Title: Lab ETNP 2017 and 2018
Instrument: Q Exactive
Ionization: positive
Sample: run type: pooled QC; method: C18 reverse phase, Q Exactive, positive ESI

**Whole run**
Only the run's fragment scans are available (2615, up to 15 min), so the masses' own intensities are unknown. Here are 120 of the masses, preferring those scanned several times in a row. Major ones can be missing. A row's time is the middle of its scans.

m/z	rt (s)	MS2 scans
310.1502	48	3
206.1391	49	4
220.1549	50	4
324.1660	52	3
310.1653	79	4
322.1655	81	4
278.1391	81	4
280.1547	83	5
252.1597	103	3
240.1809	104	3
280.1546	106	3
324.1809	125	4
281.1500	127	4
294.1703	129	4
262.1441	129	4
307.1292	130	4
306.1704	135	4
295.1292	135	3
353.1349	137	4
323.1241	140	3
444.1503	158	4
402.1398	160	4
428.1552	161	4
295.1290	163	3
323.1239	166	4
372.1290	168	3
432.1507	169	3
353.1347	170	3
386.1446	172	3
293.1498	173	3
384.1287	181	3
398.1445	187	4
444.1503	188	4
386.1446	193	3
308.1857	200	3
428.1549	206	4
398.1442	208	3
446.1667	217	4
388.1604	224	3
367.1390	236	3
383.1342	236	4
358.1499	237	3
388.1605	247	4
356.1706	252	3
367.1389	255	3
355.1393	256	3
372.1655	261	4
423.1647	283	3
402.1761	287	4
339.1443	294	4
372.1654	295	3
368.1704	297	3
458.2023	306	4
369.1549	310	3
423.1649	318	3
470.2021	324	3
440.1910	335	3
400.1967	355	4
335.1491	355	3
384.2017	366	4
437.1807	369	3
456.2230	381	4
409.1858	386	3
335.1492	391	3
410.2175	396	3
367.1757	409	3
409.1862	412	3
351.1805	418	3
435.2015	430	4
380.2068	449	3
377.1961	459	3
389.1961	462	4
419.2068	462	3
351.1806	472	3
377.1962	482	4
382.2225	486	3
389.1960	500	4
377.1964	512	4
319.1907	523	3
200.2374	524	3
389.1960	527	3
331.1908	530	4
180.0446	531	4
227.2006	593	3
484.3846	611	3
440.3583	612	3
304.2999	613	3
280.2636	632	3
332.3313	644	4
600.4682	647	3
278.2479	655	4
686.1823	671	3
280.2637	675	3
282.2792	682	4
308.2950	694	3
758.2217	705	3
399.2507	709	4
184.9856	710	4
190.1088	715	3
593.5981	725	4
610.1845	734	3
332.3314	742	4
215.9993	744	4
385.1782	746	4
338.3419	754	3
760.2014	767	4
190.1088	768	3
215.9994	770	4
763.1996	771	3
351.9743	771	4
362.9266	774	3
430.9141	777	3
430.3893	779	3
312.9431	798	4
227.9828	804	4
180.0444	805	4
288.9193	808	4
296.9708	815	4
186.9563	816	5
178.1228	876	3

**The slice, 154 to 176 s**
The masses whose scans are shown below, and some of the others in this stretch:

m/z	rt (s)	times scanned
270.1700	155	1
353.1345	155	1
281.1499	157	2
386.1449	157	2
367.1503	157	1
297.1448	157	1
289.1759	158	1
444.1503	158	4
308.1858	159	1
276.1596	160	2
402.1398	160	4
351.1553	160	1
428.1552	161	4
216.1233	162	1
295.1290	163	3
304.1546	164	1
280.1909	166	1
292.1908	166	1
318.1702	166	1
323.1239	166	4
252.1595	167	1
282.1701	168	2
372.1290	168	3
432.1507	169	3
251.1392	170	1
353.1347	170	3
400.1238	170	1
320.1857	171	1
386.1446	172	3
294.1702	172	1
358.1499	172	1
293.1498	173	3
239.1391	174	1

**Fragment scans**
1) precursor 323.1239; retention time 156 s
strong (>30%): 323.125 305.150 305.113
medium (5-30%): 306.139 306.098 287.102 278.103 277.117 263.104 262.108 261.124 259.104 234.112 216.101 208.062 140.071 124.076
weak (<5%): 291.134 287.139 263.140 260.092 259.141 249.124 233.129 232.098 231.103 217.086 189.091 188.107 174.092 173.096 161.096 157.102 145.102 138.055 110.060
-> Composition C15H19N2O6+; not identified further. (p = 0.99).
Peak formulas, by exact mass: 323.125: C15H19N2O6+ (precursor); 306.098: C15H16NO6+ (loss of NH3); 305.113: C15H17N2O5+ (loss of H2O); 287.102: C15H15N2O4+ (loss of 2 H2O); 278.103: C14H16NO5+ (loss of CH3NO); 262.108: C14H16NO4+ (loss of CH3NO2); 261.124: C14H17N2O3+ (loss of CH2O3); 260.092: C14H14NO4+ (loss of CH5NO2); 249.124: C13H17N2O3+ (loss of C2H2O3); 234.112: C13H16NO3+ (loss of C2H3NO3); 233.129: C13H17N2O2+ (loss of C2H2O4); 232.098: C13H14NO3+ (loss of C2H5NO3); 231.103: C14H15O3+ (loss of CH4N2O3); 217.086: C13H13O3+; 216.101: C13H14NO2+; 208.062: C10H10NO4+; 189.091: C12H13O2+; 188.107: C12H14NO+; 174.092: C11H12NO+; 173.096: C12H13O+; 161.096: C11H13O+; 157.102: C12H13+; 145.102: C11H13+; 140.071: C7H10NO2+; 138.055: C7H8NO2+; 124.076: C7H10NO+; 110.060: C6H8NO+

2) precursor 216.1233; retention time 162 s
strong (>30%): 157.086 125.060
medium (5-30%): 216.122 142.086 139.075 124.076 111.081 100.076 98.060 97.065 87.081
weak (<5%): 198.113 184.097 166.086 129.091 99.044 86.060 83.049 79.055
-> Composition C10H18NO4+; not identified further. (p = 1.00).
Peak formulas, by exact mass: 216.122: C10H18NO4+ (precursor); 157.086: C8H13O3+ (loss of C2H5NO); 142.086: C7H12NO2+ (loss of C3H6O2); 139.075: C8H11O2+ (loss of C2H7NO2); 129.091: C7H13O2+ (loss of C3H5NO2); 125.060: C7H9O2+ (loss of C3H9NO2); 124.076: C7H10NO+ (loss of C3H8O3); 111.081: C7H11O+; 100.076: C5H10NO+; 98.060: C5H8NO+; 97.065: C6H9O+; 87.081: C5H11O+

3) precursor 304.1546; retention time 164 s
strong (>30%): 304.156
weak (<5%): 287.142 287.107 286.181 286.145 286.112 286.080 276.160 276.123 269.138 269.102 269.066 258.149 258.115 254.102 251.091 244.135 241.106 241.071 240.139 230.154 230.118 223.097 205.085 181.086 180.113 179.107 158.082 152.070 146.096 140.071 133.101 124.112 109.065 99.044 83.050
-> C17H22NO4+; most likely C17H21NO4 as [M+H]+. No structure assigned.

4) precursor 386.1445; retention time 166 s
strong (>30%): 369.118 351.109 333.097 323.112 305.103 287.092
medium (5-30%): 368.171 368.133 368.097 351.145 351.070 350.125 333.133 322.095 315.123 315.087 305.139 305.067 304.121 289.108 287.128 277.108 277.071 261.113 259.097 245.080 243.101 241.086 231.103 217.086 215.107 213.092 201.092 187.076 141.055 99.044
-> Composition C17H24NO9+; not identified further. (p = 1.00).
Peak formulas, by exact mass: 369.118: C17H21O9+ (loss of NH3); 351.109: C17H19O8+ (loss of H2O + NH3); 333.097: C17H17O7+ (loss of 2 H2O + NH3); 315.087: C17H15O6+; 305.103: C16H17O6+; 305.067: C15H13O7+; 289.108: C16H17O5+; 287.092: C16H15O5+; 277.108: C15H17O5+; 277.071: C14H13O6+; 261.113: C15H17O4+; 259.097: C15H15O4+; 245.080: C14H13O4+; 243.101: C15H15O3+; 241.086: C15H13O3+; 231.103: C14H15O3+; 217.086: C13H13O3+; 215.107: C14H15O2+; 213.092: C14H13O2+; 201.092: C13H13O2+; 187.076: C12H11O2+; 141.055: C7H9O3+; 99.044: C5H7O2+

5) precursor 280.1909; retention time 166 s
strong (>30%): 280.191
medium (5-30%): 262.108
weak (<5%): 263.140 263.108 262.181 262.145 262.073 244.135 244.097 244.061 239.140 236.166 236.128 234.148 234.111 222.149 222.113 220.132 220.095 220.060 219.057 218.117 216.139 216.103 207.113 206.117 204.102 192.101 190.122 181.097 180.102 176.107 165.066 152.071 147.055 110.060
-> Ion formula probably C16H26NO3+. This scan alone may not settle the call.

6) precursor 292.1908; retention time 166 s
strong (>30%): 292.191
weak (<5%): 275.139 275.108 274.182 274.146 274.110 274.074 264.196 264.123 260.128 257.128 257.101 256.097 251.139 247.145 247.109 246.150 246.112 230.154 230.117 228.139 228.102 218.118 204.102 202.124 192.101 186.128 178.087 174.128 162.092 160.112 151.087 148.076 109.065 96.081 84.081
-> Ion formula probably C17H26NO3+. This scan alone may not settle the call.

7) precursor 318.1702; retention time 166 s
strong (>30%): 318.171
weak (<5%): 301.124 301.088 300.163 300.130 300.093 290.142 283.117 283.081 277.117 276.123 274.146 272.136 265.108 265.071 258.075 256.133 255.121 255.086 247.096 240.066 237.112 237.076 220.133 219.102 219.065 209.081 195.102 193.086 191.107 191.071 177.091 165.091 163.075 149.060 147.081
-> Ion formula probably C18H24NO4+.

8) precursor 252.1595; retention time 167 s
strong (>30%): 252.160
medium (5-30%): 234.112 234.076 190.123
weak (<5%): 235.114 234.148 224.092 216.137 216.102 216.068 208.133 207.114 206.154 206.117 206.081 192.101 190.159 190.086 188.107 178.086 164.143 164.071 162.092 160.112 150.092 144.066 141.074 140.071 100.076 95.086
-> Ion formula probably C14H22NO3+. (p = 0.68).
Peak formulas, by exact mass: 252.160: C14H22NO3+ (precursor); 234.148: C14H20NO2+ (loss of H2O); 208.133: C12H18NO2+ (loss of C2H4O); 206.154: C13H20NO+ (loss of CH2O2); 206.117: C12H16NO2+ (loss of C2H6O); 192.101: C11H14NO2+ (loss of C3H8O); 190.159: C13H20N+ (loss of CH2O3); 190.123: C12H16NO+ (loss of C2H6O2); 190.086: C11H12NO2+; 188.107: C12H14NO+; 178.086: C10H12NO2+ (loss of C4H10O); 164.143: C11H18N+ (loss of C3H4O3); 164.071: C9H10NO2+ (loss of C5H12O); 162.092: C10H12NO+ (loss of C4H10O2); 160.112: C11H14N+ (loss of C3H8O3); 150.092: C9H12NO+; 144.066: C6H10NO3+; 140.071: C7H10NO2+; 100.076: C5H10NO+; 95.086: C7H11+

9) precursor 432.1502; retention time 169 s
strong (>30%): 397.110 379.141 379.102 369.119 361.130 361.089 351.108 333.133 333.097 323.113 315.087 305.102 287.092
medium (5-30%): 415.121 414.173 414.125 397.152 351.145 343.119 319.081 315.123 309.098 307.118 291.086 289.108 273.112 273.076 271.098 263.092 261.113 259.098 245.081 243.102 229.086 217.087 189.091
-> C18H26NO11+; most likely C18H22O11 as [M+NH4]+. No structure assigned. (p = 0.91).
Peak formulas, by exact mass: 379.102: C18H19O9+ (loss of 2 H2O + NH3); 369.119: C17H21O9+ (loss of CH5NO2); 351.108: C17H19O8+; 333.097: C17H17O7+; 323.113: C16H19O7+; 319.081: C16H15O7+; 315.087: C17H15O6+; 309.098: C15H17O7+; 307.118: C16H19O6+; 305.102: C16H17O6+; 291.086: C15H15O6+; 289.108: C16H17O5+; 287.092: C16H15O5+; 273.112: C16H17O4+; 273.076: C15H13O5+; 263.092: C14H15O5+; 261.113: C15H17O4+; 243.102: C15H15O3+; 229.086: C14H13O3+; 217.087: C13H13O3+; 189.091: C12H13O2+

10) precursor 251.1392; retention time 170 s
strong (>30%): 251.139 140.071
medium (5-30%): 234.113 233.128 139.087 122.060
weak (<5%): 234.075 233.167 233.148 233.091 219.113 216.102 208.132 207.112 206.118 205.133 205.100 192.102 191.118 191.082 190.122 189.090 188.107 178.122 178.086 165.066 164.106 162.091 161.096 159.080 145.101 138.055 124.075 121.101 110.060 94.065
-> Composition C13H19N2O3+; not identified further. (p = 1.00).
Peak formulas, by exact mass: 251.139: C13H19N2O3+ (precursor); 234.113: C13H16NO3+ (loss of NH3); 233.128: C13H17N2O2+ (loss of H2O); 206.118: C12H16NO2+ (loss of CH3NO); 192.102: C11H14NO2+ (loss of C2H5NO); 188.107: C12H14NO+ (loss of CH5NO2); 140.071: C7H10NO2+; 139.087: C7H11N2O+; 138.055: C7H8NO2+; 122.060: C7H8NO+; 94.065: C6H8N+

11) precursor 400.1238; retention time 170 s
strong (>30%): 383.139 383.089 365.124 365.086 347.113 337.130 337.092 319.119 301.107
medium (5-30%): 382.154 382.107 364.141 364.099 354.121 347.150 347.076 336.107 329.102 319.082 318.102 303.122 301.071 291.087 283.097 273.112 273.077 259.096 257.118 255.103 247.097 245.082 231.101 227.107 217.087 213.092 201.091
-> Ion formula probably C17H22NO10+.

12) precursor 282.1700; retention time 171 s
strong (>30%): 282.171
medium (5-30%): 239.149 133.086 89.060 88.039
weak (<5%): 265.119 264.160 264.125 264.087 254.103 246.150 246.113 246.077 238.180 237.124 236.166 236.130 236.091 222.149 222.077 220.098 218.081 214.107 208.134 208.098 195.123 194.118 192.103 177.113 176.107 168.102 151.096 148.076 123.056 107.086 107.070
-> Composition C15H24NO4+; not identified further. (p = 1.00).
Peak formulas, by exact mass: 282.171: C15H24NO4+ (precursor); 264.160: C15H22NO3+ (loss of H2O); 236.166: C14H22NO2+ (loss of CH2O2); 222.149: C13H20NO2+ (loss of C2H4O2); 214.107: C10H16NO4+ (loss of C5H8); 208.134: C12H18NO2+ (loss of C3H6O2); 151.096: C6H15O4+; 88.039: C3H6NO2+

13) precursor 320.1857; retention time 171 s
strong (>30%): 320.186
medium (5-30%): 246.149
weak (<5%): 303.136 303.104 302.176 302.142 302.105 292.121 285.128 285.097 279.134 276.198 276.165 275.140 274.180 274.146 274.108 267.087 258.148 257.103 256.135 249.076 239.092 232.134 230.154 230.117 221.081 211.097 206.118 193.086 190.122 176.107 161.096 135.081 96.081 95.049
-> Ion formula probably C18H26NO4+.

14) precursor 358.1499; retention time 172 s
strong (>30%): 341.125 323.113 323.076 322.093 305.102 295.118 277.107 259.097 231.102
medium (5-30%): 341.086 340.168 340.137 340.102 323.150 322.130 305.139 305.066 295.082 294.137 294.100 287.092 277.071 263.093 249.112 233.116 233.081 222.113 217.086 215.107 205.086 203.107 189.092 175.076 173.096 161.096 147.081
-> C16H24NO8+; most likely C16H20O8 as [M+NH4]+. No structure assigned. (p = 0.96).
Peak formulas, by exact mass: 323.113: C16H19O7+ (loss of H2O + NH3); 322.130: C16H20NO6+ (loss of 2 H2O); 305.102: C16H17O6+ (loss of 2 H2O + NH3); 295.118: C15H19O6+ (loss of CH5NO2); 295.082: C14H15O7+; 287.092: C16H15O5+; 277.107: C15H17O5+; 277.071: C14H13O6+; 263.093: C14H15O5+; 259.097: C15H15O4+; 249.112: C14H17O4+; 233.081: C13H13O4+; 231.102: C14H15O3+; 222.113: C12H16NO3+; 217.086: C13H13O3+; 215.107: C14H15O2+; 205.086: C12H13O3+; 203.107: C13H15O2+; 175.076: C11H11O2+; 173.096: C12H13O+; 161.096: C11H13O+; 147.081: C10H11O+

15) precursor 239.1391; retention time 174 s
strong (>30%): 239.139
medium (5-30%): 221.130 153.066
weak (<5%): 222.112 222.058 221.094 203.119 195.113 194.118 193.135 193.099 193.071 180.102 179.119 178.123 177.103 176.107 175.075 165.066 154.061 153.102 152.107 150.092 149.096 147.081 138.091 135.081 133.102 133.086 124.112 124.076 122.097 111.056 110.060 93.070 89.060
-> C12H19N2O3+; most likely C12H18N2O3 as [M+H]+. No structure assigned. (p = 0.78).
Peak formulas, by exact mass: 239.139: C12H19N2O3+ (precursor); 222.112: C12H16NO3+ (loss of NH3); 221.130: C12H17N2O2+ (loss of H2O); 203.119: C12H15N2O+ (loss of 2 H2O); 195.113: C10H15N2O2+ (loss of C2H4O); 194.118: C11H16NO2+ (loss of CH3NO); 193.135: C11H17N2O+ (loss of CH2O2); 180.102: C10H14NO2+ (loss of C2H5NO); 179.119: C10H15N2O+ (loss of C2H4O2); 178.123: C11H16NO+ (loss of CH3NO2); 177.103: C10H13N2O+ (loss of C2H6O2); 176.107: C11H14NO+ (loss of CH5NO2); 175.075: C11H11O2+; 165.066: C8H9N2O2+ (loss of C4H10O); 153.102: C8H13N2O+ (loss of C4H6O2); 153.066: C7H9N2O2+ (loss of C5H10O); 152.107: C9H14NO+ (loss of C3H5NO2); 150.092: C9H12NO+ (loss of C3H7NO2); 149.096: C10H13O+ (loss of C2H6N2O2); 147.081: C10H11O+ (loss of C2H8N2O2); 138.091: C8H12NO+; 135.081: C9H11O+; 133.102: C10H13+; 124.112: C8H14N+; 124.076: C7H10NO+; 122.097: C8H12N+; 111.056: C5H7N2O+; 110.060: C6H8NO+; 93.070: C7H9+

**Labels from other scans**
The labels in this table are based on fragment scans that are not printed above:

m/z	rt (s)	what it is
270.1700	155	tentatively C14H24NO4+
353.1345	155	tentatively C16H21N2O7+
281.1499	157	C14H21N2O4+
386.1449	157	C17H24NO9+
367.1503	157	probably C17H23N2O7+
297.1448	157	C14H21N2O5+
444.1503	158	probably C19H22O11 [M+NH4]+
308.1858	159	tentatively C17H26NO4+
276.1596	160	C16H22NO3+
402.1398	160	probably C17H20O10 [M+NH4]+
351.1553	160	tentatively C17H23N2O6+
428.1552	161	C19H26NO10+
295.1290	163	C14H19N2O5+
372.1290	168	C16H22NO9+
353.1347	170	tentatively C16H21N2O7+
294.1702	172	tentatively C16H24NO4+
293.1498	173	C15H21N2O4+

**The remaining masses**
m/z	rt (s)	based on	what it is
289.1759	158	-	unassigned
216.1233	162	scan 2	C10H18NO4+
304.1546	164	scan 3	probably C17H21NO4 [M+H]+
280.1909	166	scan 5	tentatively C16H26NO3+
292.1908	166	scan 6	tentatively C17H26NO3+
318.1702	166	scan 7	tentatively C18H24NO4+
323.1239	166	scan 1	C15H19N2O6+
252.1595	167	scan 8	tentatively C14H22NO3+
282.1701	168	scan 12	C15H24NO4+
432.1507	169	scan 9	probably C18H22O11 [M+NH4]+
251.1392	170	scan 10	C13H19N2O3+
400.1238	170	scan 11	tentatively C17H22NO10+
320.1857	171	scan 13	tentatively C18H26NO4+
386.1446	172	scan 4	C17H24NO9+
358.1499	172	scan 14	probably C16H20O8 [M+NH4]+
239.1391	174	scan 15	probably C12H18N2O3 [M+H]+